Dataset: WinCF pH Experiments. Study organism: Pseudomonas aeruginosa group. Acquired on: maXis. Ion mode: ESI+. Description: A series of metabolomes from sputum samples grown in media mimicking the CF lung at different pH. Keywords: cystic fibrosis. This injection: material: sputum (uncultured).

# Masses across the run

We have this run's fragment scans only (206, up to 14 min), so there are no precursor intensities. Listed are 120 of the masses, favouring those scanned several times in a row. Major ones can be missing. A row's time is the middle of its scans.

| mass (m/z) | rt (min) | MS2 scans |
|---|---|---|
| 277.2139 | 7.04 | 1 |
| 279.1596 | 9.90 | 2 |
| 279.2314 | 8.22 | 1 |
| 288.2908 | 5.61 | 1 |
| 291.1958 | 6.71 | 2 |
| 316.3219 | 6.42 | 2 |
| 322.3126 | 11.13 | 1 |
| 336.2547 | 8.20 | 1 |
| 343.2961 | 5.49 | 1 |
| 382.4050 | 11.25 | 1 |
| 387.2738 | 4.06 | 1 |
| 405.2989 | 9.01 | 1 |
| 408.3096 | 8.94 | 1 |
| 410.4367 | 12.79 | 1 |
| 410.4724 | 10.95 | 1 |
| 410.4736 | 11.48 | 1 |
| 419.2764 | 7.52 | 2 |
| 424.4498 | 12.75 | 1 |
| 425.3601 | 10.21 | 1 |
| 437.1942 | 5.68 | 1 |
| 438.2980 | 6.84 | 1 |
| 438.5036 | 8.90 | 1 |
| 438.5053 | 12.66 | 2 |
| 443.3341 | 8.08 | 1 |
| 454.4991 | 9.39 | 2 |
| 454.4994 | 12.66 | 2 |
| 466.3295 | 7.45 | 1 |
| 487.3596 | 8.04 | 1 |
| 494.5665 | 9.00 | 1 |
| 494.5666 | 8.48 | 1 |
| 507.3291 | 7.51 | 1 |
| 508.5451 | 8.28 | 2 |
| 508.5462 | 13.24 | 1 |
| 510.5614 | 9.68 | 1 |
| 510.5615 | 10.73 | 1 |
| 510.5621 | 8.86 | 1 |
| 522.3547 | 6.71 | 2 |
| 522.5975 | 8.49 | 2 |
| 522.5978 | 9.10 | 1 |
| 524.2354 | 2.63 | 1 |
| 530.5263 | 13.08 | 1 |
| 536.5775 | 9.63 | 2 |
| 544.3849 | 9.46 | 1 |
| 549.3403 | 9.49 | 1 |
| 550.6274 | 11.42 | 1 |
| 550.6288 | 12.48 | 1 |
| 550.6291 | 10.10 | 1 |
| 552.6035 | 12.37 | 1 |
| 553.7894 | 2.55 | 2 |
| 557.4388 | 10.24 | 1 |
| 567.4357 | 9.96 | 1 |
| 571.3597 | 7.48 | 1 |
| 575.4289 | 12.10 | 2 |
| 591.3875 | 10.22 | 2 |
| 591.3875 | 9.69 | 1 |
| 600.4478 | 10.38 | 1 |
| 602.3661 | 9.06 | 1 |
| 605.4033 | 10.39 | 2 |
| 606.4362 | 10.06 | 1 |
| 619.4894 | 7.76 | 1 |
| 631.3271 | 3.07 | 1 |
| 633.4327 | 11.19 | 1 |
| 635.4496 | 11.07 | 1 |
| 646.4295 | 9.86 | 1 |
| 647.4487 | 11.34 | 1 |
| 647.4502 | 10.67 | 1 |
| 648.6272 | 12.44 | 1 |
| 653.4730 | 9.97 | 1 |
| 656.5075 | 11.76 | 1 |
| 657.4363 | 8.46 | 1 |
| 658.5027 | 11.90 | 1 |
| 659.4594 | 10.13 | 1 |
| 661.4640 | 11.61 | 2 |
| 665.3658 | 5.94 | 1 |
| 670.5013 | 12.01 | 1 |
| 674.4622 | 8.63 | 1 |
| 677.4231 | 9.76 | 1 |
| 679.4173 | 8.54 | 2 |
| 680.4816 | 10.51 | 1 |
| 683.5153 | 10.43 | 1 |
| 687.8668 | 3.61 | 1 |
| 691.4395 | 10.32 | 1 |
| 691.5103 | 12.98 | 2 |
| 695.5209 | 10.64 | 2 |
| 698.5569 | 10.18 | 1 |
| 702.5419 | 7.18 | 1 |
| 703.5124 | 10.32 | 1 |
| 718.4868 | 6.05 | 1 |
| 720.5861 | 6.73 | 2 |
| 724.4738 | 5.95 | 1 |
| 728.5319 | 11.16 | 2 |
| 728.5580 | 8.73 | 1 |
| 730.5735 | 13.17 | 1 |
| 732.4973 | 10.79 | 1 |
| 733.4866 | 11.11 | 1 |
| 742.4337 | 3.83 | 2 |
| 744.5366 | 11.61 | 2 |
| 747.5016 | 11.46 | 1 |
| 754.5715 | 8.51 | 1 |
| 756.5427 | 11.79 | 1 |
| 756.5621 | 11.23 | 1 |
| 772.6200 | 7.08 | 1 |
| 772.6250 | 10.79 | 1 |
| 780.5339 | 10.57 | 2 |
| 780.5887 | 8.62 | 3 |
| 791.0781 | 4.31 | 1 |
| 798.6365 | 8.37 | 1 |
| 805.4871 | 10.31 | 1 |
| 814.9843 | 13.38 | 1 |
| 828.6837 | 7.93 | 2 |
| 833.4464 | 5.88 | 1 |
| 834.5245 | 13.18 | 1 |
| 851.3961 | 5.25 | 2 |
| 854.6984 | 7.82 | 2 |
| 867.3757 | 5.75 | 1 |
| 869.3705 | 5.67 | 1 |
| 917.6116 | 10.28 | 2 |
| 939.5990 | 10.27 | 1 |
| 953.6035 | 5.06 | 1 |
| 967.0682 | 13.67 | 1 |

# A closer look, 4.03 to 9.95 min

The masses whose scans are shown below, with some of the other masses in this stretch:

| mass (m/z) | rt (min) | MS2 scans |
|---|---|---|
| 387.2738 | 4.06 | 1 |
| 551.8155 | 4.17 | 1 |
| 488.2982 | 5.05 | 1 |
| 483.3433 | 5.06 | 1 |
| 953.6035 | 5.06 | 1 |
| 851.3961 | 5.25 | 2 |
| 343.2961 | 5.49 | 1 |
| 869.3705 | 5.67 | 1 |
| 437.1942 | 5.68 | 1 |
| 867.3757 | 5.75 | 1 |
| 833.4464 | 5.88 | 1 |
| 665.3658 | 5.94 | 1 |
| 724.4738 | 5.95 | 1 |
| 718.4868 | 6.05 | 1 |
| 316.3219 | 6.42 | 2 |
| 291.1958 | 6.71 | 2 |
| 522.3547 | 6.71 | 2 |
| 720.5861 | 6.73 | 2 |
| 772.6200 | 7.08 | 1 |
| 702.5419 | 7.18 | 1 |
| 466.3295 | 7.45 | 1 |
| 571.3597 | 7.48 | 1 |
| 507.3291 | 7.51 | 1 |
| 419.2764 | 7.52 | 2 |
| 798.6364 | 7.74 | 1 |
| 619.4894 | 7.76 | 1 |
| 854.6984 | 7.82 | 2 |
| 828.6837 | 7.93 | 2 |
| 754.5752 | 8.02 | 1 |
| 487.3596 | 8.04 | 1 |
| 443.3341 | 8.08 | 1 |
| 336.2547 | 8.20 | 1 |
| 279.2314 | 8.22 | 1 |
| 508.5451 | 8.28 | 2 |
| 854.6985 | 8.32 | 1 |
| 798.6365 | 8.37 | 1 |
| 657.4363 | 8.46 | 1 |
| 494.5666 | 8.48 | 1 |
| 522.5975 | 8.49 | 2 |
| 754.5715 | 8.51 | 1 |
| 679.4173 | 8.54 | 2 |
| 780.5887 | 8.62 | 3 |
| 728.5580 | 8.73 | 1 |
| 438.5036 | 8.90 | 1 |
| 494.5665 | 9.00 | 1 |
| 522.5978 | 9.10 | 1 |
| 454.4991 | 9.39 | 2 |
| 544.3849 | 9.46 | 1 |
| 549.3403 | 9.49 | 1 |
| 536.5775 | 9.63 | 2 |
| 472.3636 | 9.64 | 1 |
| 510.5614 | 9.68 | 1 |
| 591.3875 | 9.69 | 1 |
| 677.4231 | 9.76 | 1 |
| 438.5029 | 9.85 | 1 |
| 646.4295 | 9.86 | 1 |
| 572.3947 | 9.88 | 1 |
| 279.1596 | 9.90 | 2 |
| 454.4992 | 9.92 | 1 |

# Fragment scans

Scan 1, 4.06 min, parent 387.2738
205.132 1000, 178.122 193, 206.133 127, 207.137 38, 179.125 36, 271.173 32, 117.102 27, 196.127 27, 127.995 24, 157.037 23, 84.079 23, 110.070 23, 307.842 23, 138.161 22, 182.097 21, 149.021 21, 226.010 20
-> Composition C20H36N4NaO2+; not identified further. (p = 0.98).
Peak assignments:
- 178.122: C11H16NO+

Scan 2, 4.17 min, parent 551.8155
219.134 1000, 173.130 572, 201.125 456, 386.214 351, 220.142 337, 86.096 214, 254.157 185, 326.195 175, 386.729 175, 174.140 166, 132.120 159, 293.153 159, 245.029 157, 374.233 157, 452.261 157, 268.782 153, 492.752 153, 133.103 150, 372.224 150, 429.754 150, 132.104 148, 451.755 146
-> Small ions: 86.096 C5H12N+.

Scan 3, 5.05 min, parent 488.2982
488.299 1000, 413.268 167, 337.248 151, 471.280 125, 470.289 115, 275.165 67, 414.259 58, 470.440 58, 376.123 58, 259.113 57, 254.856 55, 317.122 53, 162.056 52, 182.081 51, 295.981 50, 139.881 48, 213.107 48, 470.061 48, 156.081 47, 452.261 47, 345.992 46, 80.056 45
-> Tentatively glycocholic acid, CC(CCC(=O)NCC(=O)O)C1CCC2C3C(O)CC4CC(O)CCC4(C)C3CC(O)C12C or a related isomer (C26H43NO6, [M+Na]+).

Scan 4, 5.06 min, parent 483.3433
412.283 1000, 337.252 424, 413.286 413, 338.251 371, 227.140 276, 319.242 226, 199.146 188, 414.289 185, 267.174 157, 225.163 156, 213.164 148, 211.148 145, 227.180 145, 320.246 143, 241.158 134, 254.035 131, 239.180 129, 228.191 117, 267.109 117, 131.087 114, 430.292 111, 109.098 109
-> Appears at about the same time as scan 3, and together they fit one molecule, C26H43NO6, as [M+Na]+ there and [M+NH4]+ here. Tentatively glycocholic acid, CC(CCC(=O)NCC(=O)O)C1CCC2C3C(O)CC4CC(O)CCC4(C)C3CC(O)C12C (C26H43NO6, [M+NH4]+). (p = 0.63). Likely class: Steroids and steroid derivatives.
Peak assignments:
- 430.292: C26H40NO4+ (loss of 2 H2O + NH3)
- 412.283: C26H38NO3+
- 338.251: C16H36NO6+
- 337.252: C24H33O+
- 320.246: C19H32N2O2+•
- 319.242: C24H31+
- 267.109: C13H17NO5+•
- 241.158: C17H21O+
- 239.180: C18H23+
- 227.180: C17H23+
- 227.140: C11H19N2O3+
- 225.163: C17H21+
- 213.164: C16H21+
- 211.148: C16H19+
Candidates for C26H43NO6 [M+NH4]+, with the chance of each:
- glycocholic acid, CC(CCC(=O)NCC(=O)O)C1CCC2C3C(O)CC4CC(O)CCC4(C)C3CC(O)C12C, p=0.63
- CC(CCC(=O)NCC(=O)O)C1CCC2C3CC(O)C4CC(O)CCC4(C)C3CC(O)C12C, p=0.05
- CC(CCC(=O)NCC(=O)O)C1CCC2C3CC(O)C4C(O)CCCC4(C)C3CC(O)C12C, p=0.04
- none of these, p=0.28

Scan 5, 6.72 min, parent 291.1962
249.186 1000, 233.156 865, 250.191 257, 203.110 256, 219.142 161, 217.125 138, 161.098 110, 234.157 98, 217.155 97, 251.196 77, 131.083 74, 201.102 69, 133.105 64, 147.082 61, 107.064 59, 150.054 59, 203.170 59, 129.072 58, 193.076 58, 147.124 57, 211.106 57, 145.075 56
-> Composition C18H27O3+; not identified further. A better scan would help confirm this.

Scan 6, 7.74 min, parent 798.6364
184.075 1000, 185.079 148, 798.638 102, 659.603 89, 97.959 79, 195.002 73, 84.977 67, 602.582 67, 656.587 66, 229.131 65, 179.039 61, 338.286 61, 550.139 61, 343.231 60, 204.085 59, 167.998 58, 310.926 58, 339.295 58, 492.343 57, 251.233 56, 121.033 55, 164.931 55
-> Lipid: PC O-38:3 (C46H88NO7P, [M+H]+).
Peak assignments:
- 798.638: C46H89NO7P+ precursor
- 492.343: C25H51NO6P+
- 338.286: C24H36N+
- 184.075: C12H10NO+

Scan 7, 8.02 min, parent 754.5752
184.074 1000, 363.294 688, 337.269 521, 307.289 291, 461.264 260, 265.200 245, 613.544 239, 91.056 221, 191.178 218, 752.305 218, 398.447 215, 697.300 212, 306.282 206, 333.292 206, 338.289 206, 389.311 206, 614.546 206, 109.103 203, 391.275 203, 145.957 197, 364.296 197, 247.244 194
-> Level 4: C43H81NO7P+.
Peak assignments:
- 461.264: C23H42O7P+
- 363.294: C26H37N+•
- 184.074: C5H15NO4P+

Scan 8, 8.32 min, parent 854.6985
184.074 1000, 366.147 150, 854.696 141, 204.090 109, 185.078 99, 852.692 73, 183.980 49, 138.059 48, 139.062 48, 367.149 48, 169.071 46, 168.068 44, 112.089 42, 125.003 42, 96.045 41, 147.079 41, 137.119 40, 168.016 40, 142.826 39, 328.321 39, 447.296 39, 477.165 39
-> [M+H]+ of PC O-42:3, C50H96NO7P (rule-based lipid annotation). Sum composition; the individual chains are not resolved.
Peak assignments:
- 184.074: C5H15NO4P+
- 96.045: C5H6NO+

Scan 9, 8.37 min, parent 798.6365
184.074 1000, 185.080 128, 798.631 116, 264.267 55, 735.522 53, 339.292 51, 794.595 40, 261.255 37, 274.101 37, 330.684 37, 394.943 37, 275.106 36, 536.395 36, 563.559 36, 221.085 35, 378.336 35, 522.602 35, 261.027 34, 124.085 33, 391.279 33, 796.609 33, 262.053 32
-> ether phosphatidylcholine; PC O-38:3; C46H88NO7P; [M+H]+. Only the total of carbons and double bonds is known.
Peak assignments:
- 798.631: C46H89NO7P+ precursor
- 264.267: C18H34N+
- 184.074: C5H15NO4P+

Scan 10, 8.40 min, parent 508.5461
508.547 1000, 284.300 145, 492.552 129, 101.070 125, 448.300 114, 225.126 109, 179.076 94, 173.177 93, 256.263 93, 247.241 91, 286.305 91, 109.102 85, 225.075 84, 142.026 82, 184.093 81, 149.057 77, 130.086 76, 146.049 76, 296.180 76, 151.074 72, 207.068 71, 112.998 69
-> Ion formula probably C34H70NO+. A better scan would help confirm this.

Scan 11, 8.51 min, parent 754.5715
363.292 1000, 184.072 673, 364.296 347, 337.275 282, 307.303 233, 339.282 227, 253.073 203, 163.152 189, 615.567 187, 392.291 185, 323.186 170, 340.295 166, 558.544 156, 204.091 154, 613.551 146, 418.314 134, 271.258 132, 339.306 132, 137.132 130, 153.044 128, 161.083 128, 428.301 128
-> Precursor ion composition C43H81NO7P+; no structure assigned.
Peak assignments:
- 615.567: C41H75O3+
- 613.551: C41H73O3+
- 558.544: C34H72NO4+
- 392.291: C20H43NO4P+
- 363.292: C26H37N+•
- 339.306: C25H39+
- 337.275: C21H37O3+
- 184.072: C5H15NO4P+
- 161.083: C10H11NO+•
- 137.132: C10H17+

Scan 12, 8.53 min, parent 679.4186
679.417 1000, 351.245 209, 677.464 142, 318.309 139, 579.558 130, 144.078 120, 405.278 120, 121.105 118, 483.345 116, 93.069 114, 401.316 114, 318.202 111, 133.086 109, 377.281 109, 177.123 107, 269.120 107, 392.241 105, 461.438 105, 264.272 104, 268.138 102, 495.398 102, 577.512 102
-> Ion formula probably C39H60NaO8+. This ion alone may not settle the call.

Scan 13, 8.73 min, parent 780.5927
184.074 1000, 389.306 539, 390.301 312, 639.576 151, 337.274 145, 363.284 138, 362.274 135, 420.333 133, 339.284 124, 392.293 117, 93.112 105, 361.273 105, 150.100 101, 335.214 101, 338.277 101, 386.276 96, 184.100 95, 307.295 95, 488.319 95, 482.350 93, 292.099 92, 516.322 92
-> Ion formula probably C45H83NO7P+. (p = 0.72). Likely class: Glycerophospholipids.
Peak assignments:
- 390.301: C24H40NO3+
- 389.306: C25H41O3+
- 361.273: C23H37O3+
- 337.274: C21H37O3+
- 184.074: C5H15NO4P+

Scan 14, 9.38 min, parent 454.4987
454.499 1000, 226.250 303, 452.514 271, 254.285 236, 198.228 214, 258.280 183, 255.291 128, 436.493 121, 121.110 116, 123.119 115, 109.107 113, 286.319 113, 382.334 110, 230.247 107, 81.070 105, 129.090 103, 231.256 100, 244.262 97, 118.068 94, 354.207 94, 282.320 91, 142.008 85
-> Ion formula probably C30H64NO+.

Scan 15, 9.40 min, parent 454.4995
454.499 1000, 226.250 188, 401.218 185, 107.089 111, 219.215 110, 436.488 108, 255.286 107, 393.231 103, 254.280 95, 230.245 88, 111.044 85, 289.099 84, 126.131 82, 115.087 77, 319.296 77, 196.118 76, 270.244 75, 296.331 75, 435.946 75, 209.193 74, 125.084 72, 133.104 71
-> Ion formula probably C30H64NO+. A better scan would help confirm this.

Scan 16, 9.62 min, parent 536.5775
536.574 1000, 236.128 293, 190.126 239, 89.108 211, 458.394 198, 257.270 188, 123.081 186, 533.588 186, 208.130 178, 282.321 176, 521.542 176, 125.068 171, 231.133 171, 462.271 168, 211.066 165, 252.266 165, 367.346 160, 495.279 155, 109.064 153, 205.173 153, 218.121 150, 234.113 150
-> Ion formula probably C36H74NO+. A better scan would help confirm this. Much of the strong signal is not assigned to this ion.

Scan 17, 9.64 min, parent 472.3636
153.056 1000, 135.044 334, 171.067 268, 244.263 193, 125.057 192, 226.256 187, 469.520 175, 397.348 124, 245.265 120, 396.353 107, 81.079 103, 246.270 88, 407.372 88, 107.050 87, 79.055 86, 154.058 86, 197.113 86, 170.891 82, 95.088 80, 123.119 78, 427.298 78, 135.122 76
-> Ion formula probably C26H50NO6+.

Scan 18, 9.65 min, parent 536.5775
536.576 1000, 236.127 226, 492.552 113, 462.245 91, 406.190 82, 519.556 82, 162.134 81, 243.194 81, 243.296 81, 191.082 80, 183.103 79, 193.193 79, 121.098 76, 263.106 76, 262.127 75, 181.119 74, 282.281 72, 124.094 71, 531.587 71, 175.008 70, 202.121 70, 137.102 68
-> Ion formula probably C36H74NO+. A better scan would help confirm this.

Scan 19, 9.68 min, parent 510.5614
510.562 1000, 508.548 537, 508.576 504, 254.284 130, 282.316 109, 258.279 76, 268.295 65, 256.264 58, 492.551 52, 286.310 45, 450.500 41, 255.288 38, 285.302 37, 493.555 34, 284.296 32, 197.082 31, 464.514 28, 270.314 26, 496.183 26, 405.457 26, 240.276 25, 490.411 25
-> Ion formula probably C34H72NO+.

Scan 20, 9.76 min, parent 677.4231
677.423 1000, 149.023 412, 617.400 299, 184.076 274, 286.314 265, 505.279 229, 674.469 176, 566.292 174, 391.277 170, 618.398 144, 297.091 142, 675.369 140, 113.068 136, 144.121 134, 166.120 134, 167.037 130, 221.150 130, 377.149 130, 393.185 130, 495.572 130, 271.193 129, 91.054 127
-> Losses from the precursor: C2H4O2 to 617.400. Small ions: 91.054 C7H7+.

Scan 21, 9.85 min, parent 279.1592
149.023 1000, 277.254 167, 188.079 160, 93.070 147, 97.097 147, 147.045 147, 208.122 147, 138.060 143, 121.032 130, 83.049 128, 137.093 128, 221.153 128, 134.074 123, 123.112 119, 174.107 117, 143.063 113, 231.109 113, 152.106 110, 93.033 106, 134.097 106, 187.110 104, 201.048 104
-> Tentatively Dibutyl phthalate, CCCCOC(=O)c1ccccc1C(=O)OCCCC or a related isomer (C16H22O4, [M+H]+). Much of the strong signal is not assigned to this ion.

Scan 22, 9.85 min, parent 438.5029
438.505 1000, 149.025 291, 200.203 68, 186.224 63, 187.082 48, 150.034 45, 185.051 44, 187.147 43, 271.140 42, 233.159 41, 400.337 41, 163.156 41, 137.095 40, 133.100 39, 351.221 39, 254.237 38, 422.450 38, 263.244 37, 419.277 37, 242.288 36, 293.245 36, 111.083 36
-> Ion formula probably C30H64N+. A better scan would help confirm this.

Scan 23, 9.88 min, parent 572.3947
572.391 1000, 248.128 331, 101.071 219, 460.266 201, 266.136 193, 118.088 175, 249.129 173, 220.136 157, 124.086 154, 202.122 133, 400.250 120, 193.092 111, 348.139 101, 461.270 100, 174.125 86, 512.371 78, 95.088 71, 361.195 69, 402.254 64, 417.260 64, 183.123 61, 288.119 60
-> Losses from the precursor: C2H4O2 to 512.371. Small ions: 101.071 C4H9N2O+.

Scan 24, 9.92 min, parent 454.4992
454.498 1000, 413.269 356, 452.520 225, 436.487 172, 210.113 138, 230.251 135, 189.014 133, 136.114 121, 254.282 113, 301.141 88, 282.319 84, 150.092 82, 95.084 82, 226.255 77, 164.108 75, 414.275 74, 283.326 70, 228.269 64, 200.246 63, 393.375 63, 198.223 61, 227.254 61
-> Composition C30H64NO+; not identified further. A better scan would help confirm this.

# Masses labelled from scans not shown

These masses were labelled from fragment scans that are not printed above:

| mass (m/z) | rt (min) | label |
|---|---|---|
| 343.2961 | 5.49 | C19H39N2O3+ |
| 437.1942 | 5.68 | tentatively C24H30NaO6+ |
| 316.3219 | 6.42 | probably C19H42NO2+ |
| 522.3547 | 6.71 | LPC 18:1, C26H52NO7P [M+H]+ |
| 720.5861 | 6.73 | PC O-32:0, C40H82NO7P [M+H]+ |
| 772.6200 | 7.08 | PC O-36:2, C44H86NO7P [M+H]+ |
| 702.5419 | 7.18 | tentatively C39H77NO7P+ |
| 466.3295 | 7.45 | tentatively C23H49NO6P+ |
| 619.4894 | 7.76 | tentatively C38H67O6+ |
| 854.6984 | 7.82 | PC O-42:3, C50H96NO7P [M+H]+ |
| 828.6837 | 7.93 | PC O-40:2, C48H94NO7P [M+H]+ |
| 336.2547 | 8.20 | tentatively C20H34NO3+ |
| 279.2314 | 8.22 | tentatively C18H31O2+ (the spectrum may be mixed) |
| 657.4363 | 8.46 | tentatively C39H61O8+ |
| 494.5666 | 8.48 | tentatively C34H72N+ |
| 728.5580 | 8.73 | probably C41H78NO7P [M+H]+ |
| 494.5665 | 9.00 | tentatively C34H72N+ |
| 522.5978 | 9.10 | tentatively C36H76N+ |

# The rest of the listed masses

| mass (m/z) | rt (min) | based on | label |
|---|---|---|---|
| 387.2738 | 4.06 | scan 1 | C20H36N4NaO2+ |
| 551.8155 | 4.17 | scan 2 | unknown |
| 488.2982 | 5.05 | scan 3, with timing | probably [M+Na]+ of the molecule that gives 483.3433 (tentatively glycocholic acid) |
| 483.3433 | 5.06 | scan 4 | tentatively glycocholic acid, C26H43NO6 [M+NH4]+ |
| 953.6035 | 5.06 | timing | probably [2M+Na]+ of the molecule that gives 483.3433 (tentatively glycocholic acid) |
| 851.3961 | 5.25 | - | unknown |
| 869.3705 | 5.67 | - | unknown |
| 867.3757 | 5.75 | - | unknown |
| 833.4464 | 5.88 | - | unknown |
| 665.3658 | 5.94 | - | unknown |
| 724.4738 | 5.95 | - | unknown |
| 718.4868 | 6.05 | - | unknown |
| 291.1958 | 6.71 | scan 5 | probably C18H27O3+ |
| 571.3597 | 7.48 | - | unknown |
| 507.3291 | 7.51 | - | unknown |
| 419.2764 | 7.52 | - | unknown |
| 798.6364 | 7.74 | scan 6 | PC O-38:3, C46H88NO7P [M+H]+ |
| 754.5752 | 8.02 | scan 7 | C43H81NO7P+ |
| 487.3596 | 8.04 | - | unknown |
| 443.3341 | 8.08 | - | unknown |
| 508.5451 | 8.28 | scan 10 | tentatively C34H70NO+ |
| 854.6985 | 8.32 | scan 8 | PC O-42:3, C50H96NO7P [M+H]+ |
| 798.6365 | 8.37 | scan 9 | PC O-38:3, C46H88NO7P [M+H]+ |
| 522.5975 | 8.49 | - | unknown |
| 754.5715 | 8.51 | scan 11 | C43H81NO7P+ |
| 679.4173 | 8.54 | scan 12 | tentatively C39H60NaO8+ |
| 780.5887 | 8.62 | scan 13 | tentatively C45H83NO7P+ |
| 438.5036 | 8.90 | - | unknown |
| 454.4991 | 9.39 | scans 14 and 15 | tentatively C30H64NO+ |
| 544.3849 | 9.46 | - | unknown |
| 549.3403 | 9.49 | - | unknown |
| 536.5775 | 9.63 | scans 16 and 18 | tentatively C36H74NO+ (the spectrum may be mixed) |
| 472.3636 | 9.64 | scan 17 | tentatively C26H50NO6+ |
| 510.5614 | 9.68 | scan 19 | tentatively C34H72NO+ |
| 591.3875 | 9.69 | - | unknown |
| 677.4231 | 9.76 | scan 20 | unknown |
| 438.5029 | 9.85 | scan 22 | tentatively C30H64N+ |
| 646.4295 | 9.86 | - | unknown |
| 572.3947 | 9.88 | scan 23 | unknown |
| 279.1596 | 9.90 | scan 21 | tentatively Dibutyl phthalate or an isomer, C16H22O4 [M+H]+ (the spectrum may be mixed), usually a lab contaminant |
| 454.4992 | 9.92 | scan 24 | probably C30H64NO+ |

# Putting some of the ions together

- At 5.06 min, 3 masses probably come from one molecule, tentatively glycocholic acid (C26H43NO6): 483.3433 [M+NH4]+, 488.2982 [M+Na]+ and 953.6035 [2M+Na]+.